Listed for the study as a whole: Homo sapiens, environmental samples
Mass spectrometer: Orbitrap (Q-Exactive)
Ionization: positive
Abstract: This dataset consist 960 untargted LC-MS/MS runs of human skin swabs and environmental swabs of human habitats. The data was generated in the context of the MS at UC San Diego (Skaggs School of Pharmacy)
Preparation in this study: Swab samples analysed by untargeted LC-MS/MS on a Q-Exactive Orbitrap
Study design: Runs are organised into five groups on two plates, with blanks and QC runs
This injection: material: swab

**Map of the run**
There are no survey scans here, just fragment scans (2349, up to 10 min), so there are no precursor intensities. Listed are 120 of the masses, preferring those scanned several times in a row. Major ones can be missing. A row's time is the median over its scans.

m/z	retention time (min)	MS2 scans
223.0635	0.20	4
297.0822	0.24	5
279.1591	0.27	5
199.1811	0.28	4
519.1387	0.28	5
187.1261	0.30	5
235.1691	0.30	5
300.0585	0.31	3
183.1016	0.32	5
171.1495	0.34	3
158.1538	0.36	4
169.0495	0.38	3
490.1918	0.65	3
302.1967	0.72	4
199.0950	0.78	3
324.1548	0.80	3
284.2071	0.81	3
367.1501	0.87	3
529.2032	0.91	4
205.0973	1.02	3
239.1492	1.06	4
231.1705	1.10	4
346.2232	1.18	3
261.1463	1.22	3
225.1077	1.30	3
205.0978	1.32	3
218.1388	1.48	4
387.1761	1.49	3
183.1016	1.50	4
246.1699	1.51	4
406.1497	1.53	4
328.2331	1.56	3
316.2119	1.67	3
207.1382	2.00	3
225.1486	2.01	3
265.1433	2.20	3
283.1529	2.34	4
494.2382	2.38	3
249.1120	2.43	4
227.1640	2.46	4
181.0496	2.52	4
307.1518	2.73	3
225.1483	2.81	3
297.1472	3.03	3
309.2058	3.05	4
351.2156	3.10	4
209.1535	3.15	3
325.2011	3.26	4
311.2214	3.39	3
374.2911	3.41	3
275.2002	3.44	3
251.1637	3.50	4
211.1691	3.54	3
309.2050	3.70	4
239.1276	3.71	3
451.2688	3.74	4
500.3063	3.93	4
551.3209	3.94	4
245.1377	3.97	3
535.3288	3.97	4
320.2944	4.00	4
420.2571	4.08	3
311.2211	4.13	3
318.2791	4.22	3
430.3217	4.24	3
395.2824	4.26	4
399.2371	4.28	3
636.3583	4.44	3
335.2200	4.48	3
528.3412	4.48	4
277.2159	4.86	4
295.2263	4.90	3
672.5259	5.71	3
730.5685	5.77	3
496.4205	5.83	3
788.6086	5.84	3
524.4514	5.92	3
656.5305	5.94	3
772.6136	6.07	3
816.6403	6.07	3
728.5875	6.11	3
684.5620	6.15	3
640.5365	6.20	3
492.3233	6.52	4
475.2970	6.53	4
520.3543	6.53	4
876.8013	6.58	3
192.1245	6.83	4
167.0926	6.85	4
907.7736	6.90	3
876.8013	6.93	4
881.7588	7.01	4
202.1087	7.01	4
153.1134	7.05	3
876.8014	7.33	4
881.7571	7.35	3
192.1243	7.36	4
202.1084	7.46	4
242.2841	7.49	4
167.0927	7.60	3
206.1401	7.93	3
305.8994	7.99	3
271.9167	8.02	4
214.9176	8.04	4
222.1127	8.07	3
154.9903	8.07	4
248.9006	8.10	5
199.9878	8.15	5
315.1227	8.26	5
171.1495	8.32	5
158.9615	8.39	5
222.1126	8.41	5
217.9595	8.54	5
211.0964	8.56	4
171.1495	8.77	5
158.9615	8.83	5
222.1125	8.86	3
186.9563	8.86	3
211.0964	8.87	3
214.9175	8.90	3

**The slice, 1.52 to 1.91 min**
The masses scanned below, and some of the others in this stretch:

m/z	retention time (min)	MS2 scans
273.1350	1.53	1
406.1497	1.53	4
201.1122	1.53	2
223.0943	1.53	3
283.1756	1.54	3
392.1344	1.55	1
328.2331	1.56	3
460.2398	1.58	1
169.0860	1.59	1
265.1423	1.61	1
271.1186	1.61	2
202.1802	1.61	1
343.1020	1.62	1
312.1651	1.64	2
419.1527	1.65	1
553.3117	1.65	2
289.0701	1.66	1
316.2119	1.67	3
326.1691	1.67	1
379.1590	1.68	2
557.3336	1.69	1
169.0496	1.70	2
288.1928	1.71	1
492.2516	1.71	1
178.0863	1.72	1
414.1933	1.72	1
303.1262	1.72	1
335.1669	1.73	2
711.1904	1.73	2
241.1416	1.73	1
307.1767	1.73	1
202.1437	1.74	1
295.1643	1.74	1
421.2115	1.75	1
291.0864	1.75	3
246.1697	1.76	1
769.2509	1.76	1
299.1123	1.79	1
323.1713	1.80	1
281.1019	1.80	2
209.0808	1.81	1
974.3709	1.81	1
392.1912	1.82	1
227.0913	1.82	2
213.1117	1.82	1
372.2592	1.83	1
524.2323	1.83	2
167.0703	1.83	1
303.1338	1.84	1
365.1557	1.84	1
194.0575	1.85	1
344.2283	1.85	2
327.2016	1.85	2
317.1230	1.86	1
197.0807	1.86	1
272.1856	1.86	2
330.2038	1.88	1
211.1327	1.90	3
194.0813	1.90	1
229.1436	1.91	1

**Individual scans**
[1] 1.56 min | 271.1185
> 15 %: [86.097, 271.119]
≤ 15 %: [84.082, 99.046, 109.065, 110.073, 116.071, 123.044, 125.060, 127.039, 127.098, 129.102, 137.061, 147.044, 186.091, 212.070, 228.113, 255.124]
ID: Precursor loses HNCO to 228.113, C6H10O4 to 125.060, C6H10O5 to 109.065. Fragments with one fitting formula: 129.102 C6H13N2O+, 127.098 C5H11N4+, 127.039 C6H7O3+, 125.060 C7H9O2+, 123.044 C7H7O2+, 116.071 C5H10NO2+, 109.065 C7H9O+, 86.097 C5H12N+. Often a marker: 86.097 (leucine or isoleucine immonium); isomers are possible. Candidate ion formulas, none certain: C14H15N4O2+ 0.20.

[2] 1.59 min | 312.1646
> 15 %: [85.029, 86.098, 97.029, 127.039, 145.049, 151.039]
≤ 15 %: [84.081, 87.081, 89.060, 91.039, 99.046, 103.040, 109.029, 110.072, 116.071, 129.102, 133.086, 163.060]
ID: Ion C12H26NO8+, likely [M+NH4]+ of C12H22O8; structure open. This scan alone may not settle the call. Confidence 0.87.
Peaks:
  m/z 163.060 C6H11O5+
  m/z 151.039 C8H7O3+
  m/z 145.049 C6H9O4+
  m/z 133.086 C6H13O3+
  m/z 127.039 C6H7O3+
  m/z 109.029 C6H5O2+
  m/z 97.029 C5H5O2+
  m/z 91.039 C3H7O3+
  m/z 89.060 C4H9O2+
  m/z 87.081 C5H11O+
  m/z 85.029 C4H5O2+

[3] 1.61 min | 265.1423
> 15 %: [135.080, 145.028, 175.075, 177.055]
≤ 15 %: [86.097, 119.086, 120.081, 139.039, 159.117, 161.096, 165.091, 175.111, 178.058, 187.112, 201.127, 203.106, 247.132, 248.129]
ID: Precursor loses H2O to 247.132, CH2O2 + H2O to 201.127, C6H10O4 to 119.086. Candidate ion formulas, none certain: C15H21O4+ 0.63. Assuming C15H21O4+: peaks explained: 247.132 C15H19O3+, 203.106 C13H15O2+, 201.127 C14H17O+, 187.112 C13H15O+, 177.055 C10H9O3+, 175.111 C12H15O+, 175.075 C11H11O2+, 165.091 C10H13O2+, 161.096 C11H13O+, 159.117 C12H15+, 145.028 C9H5O2+, 139.039 C7H7O3+, 135.080 C9H11O+, 119.086 C9H11+.

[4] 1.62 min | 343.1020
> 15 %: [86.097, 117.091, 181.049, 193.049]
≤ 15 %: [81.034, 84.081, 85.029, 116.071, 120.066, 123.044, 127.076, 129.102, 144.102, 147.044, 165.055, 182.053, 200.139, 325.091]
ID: Precursor loses C6H10O5 to 181.049. Fragments with one fitting formula: 129.102 C6H13N2O+, 127.076 C7H11O2+, 123.044 C7H7O2+, 120.066 C4H10NO3+, 117.091 C6H13O2+, 116.071 C5H10NO2+, 86.097 C5H12N+, 85.029 C4H5O2+, 84.081 C5H10N+, 81.034 C5H5O+. Often a marker: 86.097 (leucine or isoleucine immonium); isomers are possible.

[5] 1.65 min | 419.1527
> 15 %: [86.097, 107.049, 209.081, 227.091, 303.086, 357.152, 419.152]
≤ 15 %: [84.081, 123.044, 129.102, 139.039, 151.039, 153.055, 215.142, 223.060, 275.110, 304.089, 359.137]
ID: Fragments with one fitting formula: 129.102 C6H13N2O+, 123.044 C7H7O2+, 107.049 C7H7O+, 86.097 C5H12N+, 84.081 C5H10N+. Often a marker: 86.097 (leucine or isoleucine immonium); isomers are possible.

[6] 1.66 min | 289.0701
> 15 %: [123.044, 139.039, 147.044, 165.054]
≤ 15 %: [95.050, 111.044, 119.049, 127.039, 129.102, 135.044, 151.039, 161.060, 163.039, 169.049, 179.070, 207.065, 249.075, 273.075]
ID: Ion C15H13O6+, likely [M+H]+ of C15H12O6; structure open. Confidence 0.80. Likely class: Flavonoids.
Structure candidates, most likely first:
  O=C1C=CC(C2Oc3cc(O)cc(O)c3CC2O)=CC1=O as [M+H]+ 0.18
  Epigallocatechin, Oc1cc(O)c2c(c1)OC(c1cc(O)c(O)c(O)c1)C(O)C2 as [M+H-H2O]+ 0.05
  Oc1ccc2c(c1)OC1c3c(O)cc(O)cc3OC2C1O as [M+H]+ 0.03
  other 0.74
Peaks:
  m/z 207.065 C11H11O4+ loss of C4H2O2
  m/z 165.054 C9H9O3+
  m/z 161.060 C10H9O2+
  m/z 147.044 C9H7O2+
  m/z 139.039 C7H7O3+
  m/z 123.044 C7H7O2+

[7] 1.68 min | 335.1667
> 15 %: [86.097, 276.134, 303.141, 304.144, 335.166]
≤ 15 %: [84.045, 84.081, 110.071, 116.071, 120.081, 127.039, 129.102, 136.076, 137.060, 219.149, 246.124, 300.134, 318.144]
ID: Precursor loses CH4O to 303.141. Fragments with one fitting formula: 129.102 C6H13N2O+, 127.039 C6H7O3+, 120.081 C8H10N+, 116.071 C5H10NO2+, 86.097 C5H12N+, 84.081 C5H10N+. Often a marker: 86.097 (leucine or isoleucine immonium); isomers are possible.

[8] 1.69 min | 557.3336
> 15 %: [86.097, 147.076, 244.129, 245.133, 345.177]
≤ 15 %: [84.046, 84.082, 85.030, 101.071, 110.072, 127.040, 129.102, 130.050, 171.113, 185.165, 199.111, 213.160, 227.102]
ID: Fragments with one fitting formula: 147.076 C5H11N2O3+, 130.050 C5H8NO3+, 129.102 C6H13N2O+, 127.040 C6H7O3+, 86.097 C5H12N+, 84.082 C5H10N+. Often a marker: 86.097 (leucine or isoleucine immonium); isomers are possible. Candidate ion formulas, none certain: C30H45N4O6+ 0.09.

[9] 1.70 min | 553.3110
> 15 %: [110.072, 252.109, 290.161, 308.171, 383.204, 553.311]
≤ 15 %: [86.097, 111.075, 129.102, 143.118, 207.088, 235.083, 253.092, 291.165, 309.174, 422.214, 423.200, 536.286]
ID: C24H41N8O7+ fits the precursor's mass; [M+H]+ of C24H40N8O7. Structure not assigned.
Peaks:
  m/z 553.311 C24H41N8O7+ precursor
  m/z 423.200 C18H27N6O6+
  m/z 422.214 C18H28N7O5+
  m/z 383.204 C16H27N6O5+
  m/z 235.083 C10H11N4O3+
  m/z 207.088 C9H11N4O2+
  m/z 143.118 C7H15N2O+
  m/z 129.102 C6H13N2O+
  m/z 110.072 C5H8N3+
  m/z 86.097 C5H12N+

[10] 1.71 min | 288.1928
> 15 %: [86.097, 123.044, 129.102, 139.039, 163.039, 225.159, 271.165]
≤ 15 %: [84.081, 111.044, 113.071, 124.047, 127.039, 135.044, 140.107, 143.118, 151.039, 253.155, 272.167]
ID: Ion C13H26N3O4+, likely [M+H]+ of C13H25N3O4; structure open. Confidence 0.84. Likely class: Carboxylic acids and derivatives.
Structure candidates for C13H25N3O4 [M+H]+, most likely first:
  Citrulline-C7:0, CCCCCCC(=O)NC(CCCNC(N)=O)C(=O)O (in silico) 0.10
  other 0.90
Peaks:
  m/z 271.165 C13H23N2O4+ loss of NH3
  m/z 253.155 C13H21N2O3+ loss of H2O + NH3
  m/z 225.159 C12H21N2O2+ loss of CH5NO2
  m/z 151.039 C8H7O3+
  m/z 143.118 C7H15N2O+
  m/z 140.107 C8H14NO+
  m/z 139.039 C7H7O3+
  m/z 135.044 C8H7O2+
  m/z 129.102 C6H13N2O+
  m/z 127.039 C6H7O3+
  m/z 123.044 C7H7O2+
  m/z 113.071 C5H9N2O+
  m/z 111.044 C6H7O2+
  m/z 86.097 C5H12N+
  m/z 84.081 C5H10N+

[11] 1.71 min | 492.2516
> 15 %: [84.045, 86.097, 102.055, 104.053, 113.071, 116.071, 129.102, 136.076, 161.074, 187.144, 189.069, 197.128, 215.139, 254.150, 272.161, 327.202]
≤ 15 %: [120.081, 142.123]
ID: Ion C20H38N5O7S+, likely [M+H]+ of C20H37N5O7S; structure open. Confidence 0.96.
Peaks:
  m/z 327.202 C15H27N4O4+
  m/z 272.161 C12H22N3O4+
  m/z 254.150 C12H20N3O3+
  m/z 215.139 C10H19N2O3+
  m/z 197.128 C10H17N2O2+
  m/z 187.144 C9H19N2O2+
  m/z 161.074 C6H13N2OS+
  m/z 142.123 C8H16NO+
  m/z 136.076 C8H10NO+
  m/z 129.102 C6H13N2O+
  m/z 120.081 C8H10N+
  m/z 116.071 C5H10NO2+
  m/z 113.071 C5H9N2O+
  m/z 104.053 C4H10NS+
  m/z 102.055 C4H8NO2+
  m/z 86.097 C5H12N+
  m/z 84.045 C4H6NO+

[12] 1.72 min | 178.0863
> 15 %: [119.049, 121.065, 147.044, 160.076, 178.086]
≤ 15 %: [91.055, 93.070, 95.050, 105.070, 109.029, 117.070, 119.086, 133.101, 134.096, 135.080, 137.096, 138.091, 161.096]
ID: Composition C10H12NO2+; not identified further. Confidence 1.00.
Peaks:
  m/z 178.086 C10H12NO2+ precursor
  m/z 160.076 C10H10NO+ loss of H2O
  m/z 147.044 C9H7O2+ loss of CH5N
  m/z 135.080 C9H11O+ loss of HNCO
  m/z 134.096 C9H12N+ loss of CO2
  m/z 121.065 C8H9O+ loss of C2H3NO
  m/z 119.086 C9H11+ loss of CHNO2
  m/z 119.049 C8H7O+ loss of C2H5NO
  m/z 117.070 C9H9+ loss of CH3NO2
  m/z 109.029 C6H5O2+ loss of C4H7N
  m/z 105.070 C8H9+ loss of C2H3NO2
  m/z 95.050 C6H7O+ loss of C4H5NO
  m/z 93.070 C7H9+ loss of C3H3NO2
  m/z 91.055 C7H7+ loss of C3H5NO2

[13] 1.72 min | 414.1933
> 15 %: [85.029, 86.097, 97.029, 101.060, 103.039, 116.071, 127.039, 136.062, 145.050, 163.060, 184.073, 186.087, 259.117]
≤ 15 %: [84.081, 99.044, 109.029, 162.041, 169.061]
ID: Fragments with one fitting formula: 162.041 C6H4N5O+, 127.039 C6H7O3+, 116.071 C5H10NO2+, 109.029 C6H5O2+, 103.039 C4H7O3+, 101.060 C5H9O2+, 99.044 C5H7O2+, 97.029 C5H5O2+, 86.097 C5H12N+, 85.029 C4H5O2+, 84.081 C5H10N+.

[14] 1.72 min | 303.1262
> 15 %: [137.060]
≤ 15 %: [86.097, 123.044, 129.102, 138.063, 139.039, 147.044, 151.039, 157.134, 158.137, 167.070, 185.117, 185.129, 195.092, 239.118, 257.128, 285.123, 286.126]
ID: Fragments with one fitting formula: 86.097 C5H12N+.

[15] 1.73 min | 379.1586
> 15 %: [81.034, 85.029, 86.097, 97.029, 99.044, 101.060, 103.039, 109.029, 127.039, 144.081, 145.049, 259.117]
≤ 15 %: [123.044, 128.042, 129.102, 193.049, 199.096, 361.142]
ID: Precursor loses C6H12O6 to 199.096. Fragments with one fitting formula: 144.081 C10H10N+, 129.102 C6H13N2O+, 127.039 C6H7O3+, 123.044 C7H7O2+, 109.029 C6H5O2+, 103.039 C4H7O3+, 101.060 C5H9O2+, 99.044 C5H7O2+, 97.029 C5H5O2+, 86.097 C5H12N+, 85.029 C4H5O2+, 81.034 C5H5O+. Often a marker: 86.097 (leucine or isoleucine immonium); isomers are possible.

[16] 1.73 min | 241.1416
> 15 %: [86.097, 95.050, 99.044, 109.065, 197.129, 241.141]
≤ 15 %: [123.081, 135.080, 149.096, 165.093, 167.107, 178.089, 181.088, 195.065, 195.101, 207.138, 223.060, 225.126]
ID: Fragments with one fitting formula: 149.096 C10H13O+, 135.080 C9H11O+, 86.097 C5H12N+. Often a marker: 86.097 (leucine or isoleucine immonium); isomers are possible.

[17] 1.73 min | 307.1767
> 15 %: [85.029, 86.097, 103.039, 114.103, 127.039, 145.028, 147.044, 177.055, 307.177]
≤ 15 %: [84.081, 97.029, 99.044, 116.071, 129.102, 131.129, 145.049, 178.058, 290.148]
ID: Likely Feruloyl agmatine, COc1cc(C=CC(=O)NCCCCNC(=N)N)ccc1O or a close isomer (C15H22N4O3, [M+H]+). Confidence 0.86. Likely class: Cinnamic acids and derivatives.
Structure candidates for C15H22N4O3 [M+H]+, most likely first:
  Feruloyl agmatine, COc1cc(C=CC(=O)NCCCCNC(=N)N)ccc1O 0.33
  other 0.67
Peaks:
  m/z 307.177 C15H23N4O3+ precursor
  m/z 177.055 C10H9O3+
  m/z 147.044 C9H7O2+
  m/z 145.028 C9H5O2+
  m/z 131.129 C5H15N4+
  m/z 129.102 C6H13N2O+
  m/z 127.039 C6H7O3+
  m/z 116.071 C5H10NO2+
  m/z 114.103 C5H12N3+
  m/z 103.039 C4H7O3+
  m/z 99.044 C5H7O2+
  m/z 97.029 C5H5O2+
  m/z 86.097 C5H12N+
  m/z 85.029 C4H5O2+
  m/z 84.081 C5H10N+

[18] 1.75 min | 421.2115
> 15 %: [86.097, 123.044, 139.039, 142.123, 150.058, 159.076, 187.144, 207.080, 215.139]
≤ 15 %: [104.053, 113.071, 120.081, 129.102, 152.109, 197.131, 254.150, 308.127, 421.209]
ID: Ion C17H33N4O6S+, likely [M+H]+ of C17H32N4O6S; structure open. Confidence 0.90. Likely class: Polypeptides.
Structure candidates for C17H32N4O6S [M+H]+, most likely first:
  CSCCC(NC(=O)CNC(=O)C(NC(=O)C(N)CC(C)C)C(C)O)C(=O)O (in silico) 0.06
  CCC(C)C(N)C(=O)NC(C(=O)NCC(=O)NC(CCSC)C(=O)O)C(C)O (in silico) 0.04
  other 0.90
Peaks:
  m/z 421.209 C17H33N4O6S+ precursor
  m/z 308.127 C11H22N3O5S+
  m/z 254.150 C12H20N3O3+
  m/z 215.139 C10H19N2O3+
  m/z 187.144 C9H19N2O2+
  m/z 159.076 C6H11N2O3+
  m/z 150.058 C5H12NO2S+
  m/z 142.123 C8H16NO+
  m/z 139.039 C7H7O3+
  m/z 129.102 C6H13N2O+
  m/z 123.044 C7H7O2+
  m/z 120.081 C8H10N+
  m/z 113.071 C5H9N2O+
  m/z 104.053 C4H10NS+
  m/z 86.097 C5H12N+

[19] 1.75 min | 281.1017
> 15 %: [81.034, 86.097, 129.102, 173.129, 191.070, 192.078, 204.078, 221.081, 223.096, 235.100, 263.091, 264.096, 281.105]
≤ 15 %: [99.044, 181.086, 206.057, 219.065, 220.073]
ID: Precursor loses H2O to 263.091, C2H4O2 to 221.081. Fragments with one fitting formula: 99.044 C5H7O2+, 86.097 C5H12N+, 81.034 C5H5O+. Often a marker: 86.097 (leucine or isoleucine immonium); isomers are possible.

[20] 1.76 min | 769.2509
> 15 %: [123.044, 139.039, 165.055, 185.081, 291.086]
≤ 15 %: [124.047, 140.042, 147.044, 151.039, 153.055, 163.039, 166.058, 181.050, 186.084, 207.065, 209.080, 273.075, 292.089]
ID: Ion formula probably C35H45O19+. Confidence 0.67.
Peaks:
  m/z 291.086 C15H15O6+
  m/z 207.065 C11H11O4+
  m/z 185.081 C9H13O4+
  m/z 165.055 C9H9O3+
  m/z 153.055 C8H9O3+
  m/z 147.044 C9H7O2+
  m/z 139.039 C7H7O3+
  m/z 123.044 C7H7O2+

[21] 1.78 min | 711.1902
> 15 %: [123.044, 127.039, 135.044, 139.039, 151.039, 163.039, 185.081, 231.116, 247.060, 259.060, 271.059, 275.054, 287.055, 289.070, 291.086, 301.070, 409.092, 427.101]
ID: Fragments with one fitting formula: 127.039 C6H7O3+, 123.044 C7H7O2+.

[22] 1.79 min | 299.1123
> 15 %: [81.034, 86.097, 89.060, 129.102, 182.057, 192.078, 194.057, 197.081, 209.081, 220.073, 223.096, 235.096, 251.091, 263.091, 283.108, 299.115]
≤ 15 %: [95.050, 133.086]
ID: Precursor loses 2 H2O to 263.091, CH2O2 + H2O to 235.096. Fragments with one fitting formula: 133.086 C6H13O3+, 129.102 C6H13N2O+, 95.050 C6H7O+, 89.060 C4H9O2+, 86.097 C5H12N+, 81.034 C5H5O+. Often a marker: 89.060 (polyethylene glycol unit), 86.097 (leucine or isoleucine immonium); isomers are possible.

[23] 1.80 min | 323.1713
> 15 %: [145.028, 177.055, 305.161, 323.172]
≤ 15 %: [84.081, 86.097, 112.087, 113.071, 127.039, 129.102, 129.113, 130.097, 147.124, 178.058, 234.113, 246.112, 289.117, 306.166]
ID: Ion C15H23N4O4+, likely [M+H]+ of C15H22N4O4; structure open. Confidence 0.91. Likely class: Cinnamic acids and derivatives.
Peaks:
  m/z 323.172 C15H23N4O4+ precursor
  m/z 305.161 C15H21N4O3+ loss of H2O
  m/z 246.112 C14H16NO3+ loss of CH7N3O
  m/z 177.055 C10H9O3+
  m/z 147.124 C5H15N4O+
  m/z 145.028 C9H5O2+
  m/z 129.113 C5H13N4+
  m/z 112.087 C5H10N3+
  m/z 86.097 C5H12N+

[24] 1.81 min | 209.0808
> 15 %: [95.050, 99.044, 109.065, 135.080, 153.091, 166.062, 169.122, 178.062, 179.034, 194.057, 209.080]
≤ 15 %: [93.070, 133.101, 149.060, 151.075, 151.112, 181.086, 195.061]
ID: Ion C11H13O4+, likely [M+H]+ of C11H12O4; structure open. Confidence 0.82.
Structure candidates for C11H12O4 [M+H]+, most likely first:
  4,6,7-trimethoxy-1-benzofuran, COc1cc(OC)c2ccoc2c1OC 0.21
  4,5,7-trimethoxy-2-benzofuran, COc1cc(OC)c2cocc2c1OC 0.04
  4,5,6-trimethoxy-1-benzofuran, COc1cc2occc2c(OC)c1OC 0.04
  other 0.71
Peaks:
  m/z 209.080 C11H13O4+ precursor
  m/z 194.057 C10H10O4+•
  m/z 181.086 C10H13O3+ loss of CO
  m/z 179.034 C9H7O4+ loss of C2H6
  m/z 178.062 C10H10O3+•
  m/z 166.062 C9H10O3+•
  m/z 153.091 C9H13O2+ loss of C2O2
  m/z 151.075 C9H11O2+ loss of C2H2O2
  m/z 149.060 C9H9O2+ loss of C2H4O2
  m/z 135.080 C9H11O+ loss of C2H2O3
  m/z 109.065 C7H9O+
  m/z 99.044 C5H7O2+
  m/z 95.050 C6H7O+
  m/z 93.070 C7H9+

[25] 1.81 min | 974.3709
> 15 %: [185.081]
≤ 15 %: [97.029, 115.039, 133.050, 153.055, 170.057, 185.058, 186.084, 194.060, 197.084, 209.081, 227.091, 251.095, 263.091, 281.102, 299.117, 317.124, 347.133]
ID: Ion formula probably C40H64NO26+. Confidence 0.67.
Peaks:
  m/z 347.133 C15H23O9+
  m/z 281.102 C14H17O6+
  m/z 263.091 C14H15O5+
  m/z 227.091 C11H15O5+
  m/z 209.081 C11H13O4+
  m/z 194.060 C13H8NO+
  m/z 185.081 C9H13O4+
  m/z 153.055 C8H9O3+
  m/z 115.039 C5H7O3+

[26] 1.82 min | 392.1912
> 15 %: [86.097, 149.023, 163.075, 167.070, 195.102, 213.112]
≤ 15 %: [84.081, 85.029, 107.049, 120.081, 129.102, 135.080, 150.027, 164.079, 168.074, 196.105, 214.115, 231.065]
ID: Tentatively Dihydrosyringin, COc1cc(CCCO)cc(OC)c1OC1OC(CO)C(O)C(O)C1O or a related isomer (C17H26O9, [M+NH4]+). Confidence 0.62. Likely class: Organooxygen compounds.
Peaks:
  m/z 213.112 C11H17O4+
  m/z 195.102 C11H15O3+
  m/z 167.070 C9H11O3+
  m/z 163.075 C10H11O2+
  m/z 149.023 C8H5O3+
  m/z 135.080 C9H11O+
  m/z 107.049 C7H7O+
  m/z 85.029 C4H5O2+

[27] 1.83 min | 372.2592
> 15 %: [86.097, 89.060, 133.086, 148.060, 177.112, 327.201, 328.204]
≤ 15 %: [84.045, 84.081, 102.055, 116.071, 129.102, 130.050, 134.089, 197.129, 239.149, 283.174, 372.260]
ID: Ion formula probably C16H38NO8+. Confidence 0.87.
Peaks:
  m/z 372.260 C16H38NO8+ precursor
  m/z 327.201 C14H31O8+ loss of C2H7N
  m/z 283.174 C12H27O7+ loss of C4H11NO
  m/z 239.149 C10H23O6+
  m/z 177.112 C8H17O4+
  m/z 133.086 C6H13O3+
  m/z 89.060 C4H9O2+

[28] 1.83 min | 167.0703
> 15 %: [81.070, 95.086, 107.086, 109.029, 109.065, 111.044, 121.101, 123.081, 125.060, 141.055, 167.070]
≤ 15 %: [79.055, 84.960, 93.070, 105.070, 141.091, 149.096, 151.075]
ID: The ion is best explained as C9H11O3+.
Peaks:
  m/z 167.070 C9H11O3+ precursor
  m/z 141.055 C7H9O3+ loss of C2H2
  m/z 125.060 C7H9O2+ loss of C2H2O
  m/z 123.081 C8H11O+ loss of CO2
  m/z 111.044 C6H7O2+ loss of C3H4O
  m/z 109.065 C7H9O+ loss of C2H2O2
  m/z 109.029 C6H5O2+ loss of C3H6O
  m/z 105.070 C8H9+ loss of CH2O3
  m/z 95.086 C7H11+ loss of C2O3
  m/z 93.070 C7H9+ loss of C2H2O3
  m/z 81.070 C6H9+ loss of C3H2O3
  m/z 79.055 C6H7+ loss of C3H4O3

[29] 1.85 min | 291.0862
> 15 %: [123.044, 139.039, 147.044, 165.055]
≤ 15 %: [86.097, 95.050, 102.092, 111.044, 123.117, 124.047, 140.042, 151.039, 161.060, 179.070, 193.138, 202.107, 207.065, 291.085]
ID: Putatively epicatechin (C15H14O6, [M+H]+): Oc1cc(O)c2c(c1)OC(c1ccc(O)c(O)c1)C(O)C2 Ambiguous: 3`,4,4`,5,7-Pentahydroxyflavan (Oc1cc(O)c2c(c1)OC(c1ccc(O)c(O)c1)CC2O) fits too. Class: Flavonoids.
Peaks:
  m/z 291.085 C15H15O6+ precursor
  m/z 207.065 C11H11O4+ loss of C4H4O2
  m/z 179.070 C10H11O3+
  m/z 165.055 C9H9O3+
  m/z 161.060 C10H9O2+
  m/z 151.039 C8H7O3+
  m/z 147.044 C9H7O2+
  m/z 139.039 C7H7O3+
  m/z 123.044 C7H7O2+
  m/z 95.050 C6H7O+

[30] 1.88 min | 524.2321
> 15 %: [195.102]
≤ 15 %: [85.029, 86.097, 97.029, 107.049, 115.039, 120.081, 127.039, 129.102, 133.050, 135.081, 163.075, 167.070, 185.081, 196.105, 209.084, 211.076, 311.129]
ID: Ion C22H38NO13+, likely [M+NH4]+ of C22H34O13; structure open. Confidence 0.98.
Peaks:
  m/z 211.076 C14H11O2+
  m/z 195.102 C11H15O3+
  m/z 185.081 C9H13O4+
  m/z 167.070 C9H11O3+
  m/z 163.075 C10H11O2+
  m/z 107.049 C7H7O+
  m/z 85.029 C4H5O2+

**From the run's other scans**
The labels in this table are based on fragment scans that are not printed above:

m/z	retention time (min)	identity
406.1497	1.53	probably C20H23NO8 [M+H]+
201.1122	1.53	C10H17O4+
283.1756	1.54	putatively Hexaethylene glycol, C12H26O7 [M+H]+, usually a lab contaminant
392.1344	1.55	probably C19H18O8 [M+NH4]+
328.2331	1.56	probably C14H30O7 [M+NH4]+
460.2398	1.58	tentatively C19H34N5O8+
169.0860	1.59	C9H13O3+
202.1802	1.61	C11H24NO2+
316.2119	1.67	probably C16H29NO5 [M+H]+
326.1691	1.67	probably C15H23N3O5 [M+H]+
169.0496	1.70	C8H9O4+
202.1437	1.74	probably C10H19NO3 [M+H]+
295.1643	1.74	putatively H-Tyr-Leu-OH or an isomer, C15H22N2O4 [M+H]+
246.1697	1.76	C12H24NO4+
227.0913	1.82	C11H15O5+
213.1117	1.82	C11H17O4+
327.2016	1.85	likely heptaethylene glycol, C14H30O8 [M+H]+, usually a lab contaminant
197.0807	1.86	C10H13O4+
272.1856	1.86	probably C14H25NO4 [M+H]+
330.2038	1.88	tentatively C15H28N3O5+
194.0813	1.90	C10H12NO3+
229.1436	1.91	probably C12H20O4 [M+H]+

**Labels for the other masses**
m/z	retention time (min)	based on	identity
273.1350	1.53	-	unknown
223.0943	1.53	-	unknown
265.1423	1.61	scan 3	unknown
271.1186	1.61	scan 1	unknown
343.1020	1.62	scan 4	unknown
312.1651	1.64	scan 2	probably C12H22O8 [M+NH4]+
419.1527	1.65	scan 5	unknown
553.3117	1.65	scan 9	probably C24H40N8O7 [M+H]+
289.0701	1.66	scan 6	probably C15H12O6 [M+H]+
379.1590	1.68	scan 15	unknown
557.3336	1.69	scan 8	unknown
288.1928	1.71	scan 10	probably C13H25N3O4 [M+H]+
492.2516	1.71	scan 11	probably C20H37N5O7S [M+H]+
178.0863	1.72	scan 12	C10H12NO2+
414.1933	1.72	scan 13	unknown
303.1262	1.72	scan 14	unknown
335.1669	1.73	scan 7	unknown
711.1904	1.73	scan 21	unknown
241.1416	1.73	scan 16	unknown
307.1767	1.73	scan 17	likely Feruloyl agmatine or an isomer, C15H22N4O3 [M+H]+
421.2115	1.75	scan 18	probably C17H32N4O6S [M+H]+
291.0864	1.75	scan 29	putatively epicatechin or an isomer, C15H14O6 [M+H]+
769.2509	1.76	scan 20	tentatively C35H45O19+
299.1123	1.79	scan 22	unknown
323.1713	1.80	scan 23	probably C15H22N4O4 [M+H]+
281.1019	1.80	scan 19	unknown
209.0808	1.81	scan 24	probably C11H12O4 [M+H]+
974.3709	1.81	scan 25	tentatively C40H64NO26+
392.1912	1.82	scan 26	tentatively Dihydrosyringin or an isomer, C17H26O9 [M+NH4]+
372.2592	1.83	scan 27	tentatively C16H38NO8+
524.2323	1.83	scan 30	probably C22H34O13 [M+NH4]+
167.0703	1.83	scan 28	C9H11O3+
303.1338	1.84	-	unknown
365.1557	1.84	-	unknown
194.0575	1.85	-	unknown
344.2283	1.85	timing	probably [M+NH4]+ of the molecule that gives 327.2016 (likely heptaethylene glycol), usually a lab contaminant
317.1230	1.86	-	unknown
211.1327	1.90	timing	probably [M+H-H2O]+ of the molecule that gives 229.1436 (C12H20O4)

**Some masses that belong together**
- At 1.85 min, 2 masses probably come from one molecule, likely heptaethylene glycol (C14H30O8), usually a lab contaminant: 327.2016 [M+H]+ and 344.2283 [M+NH4]+.
- At 1.91 min, 2 masses probably come from one molecule, C12H20O4: 229.1436 [M+H]+ and 211.1327 [M+H-H2O]+.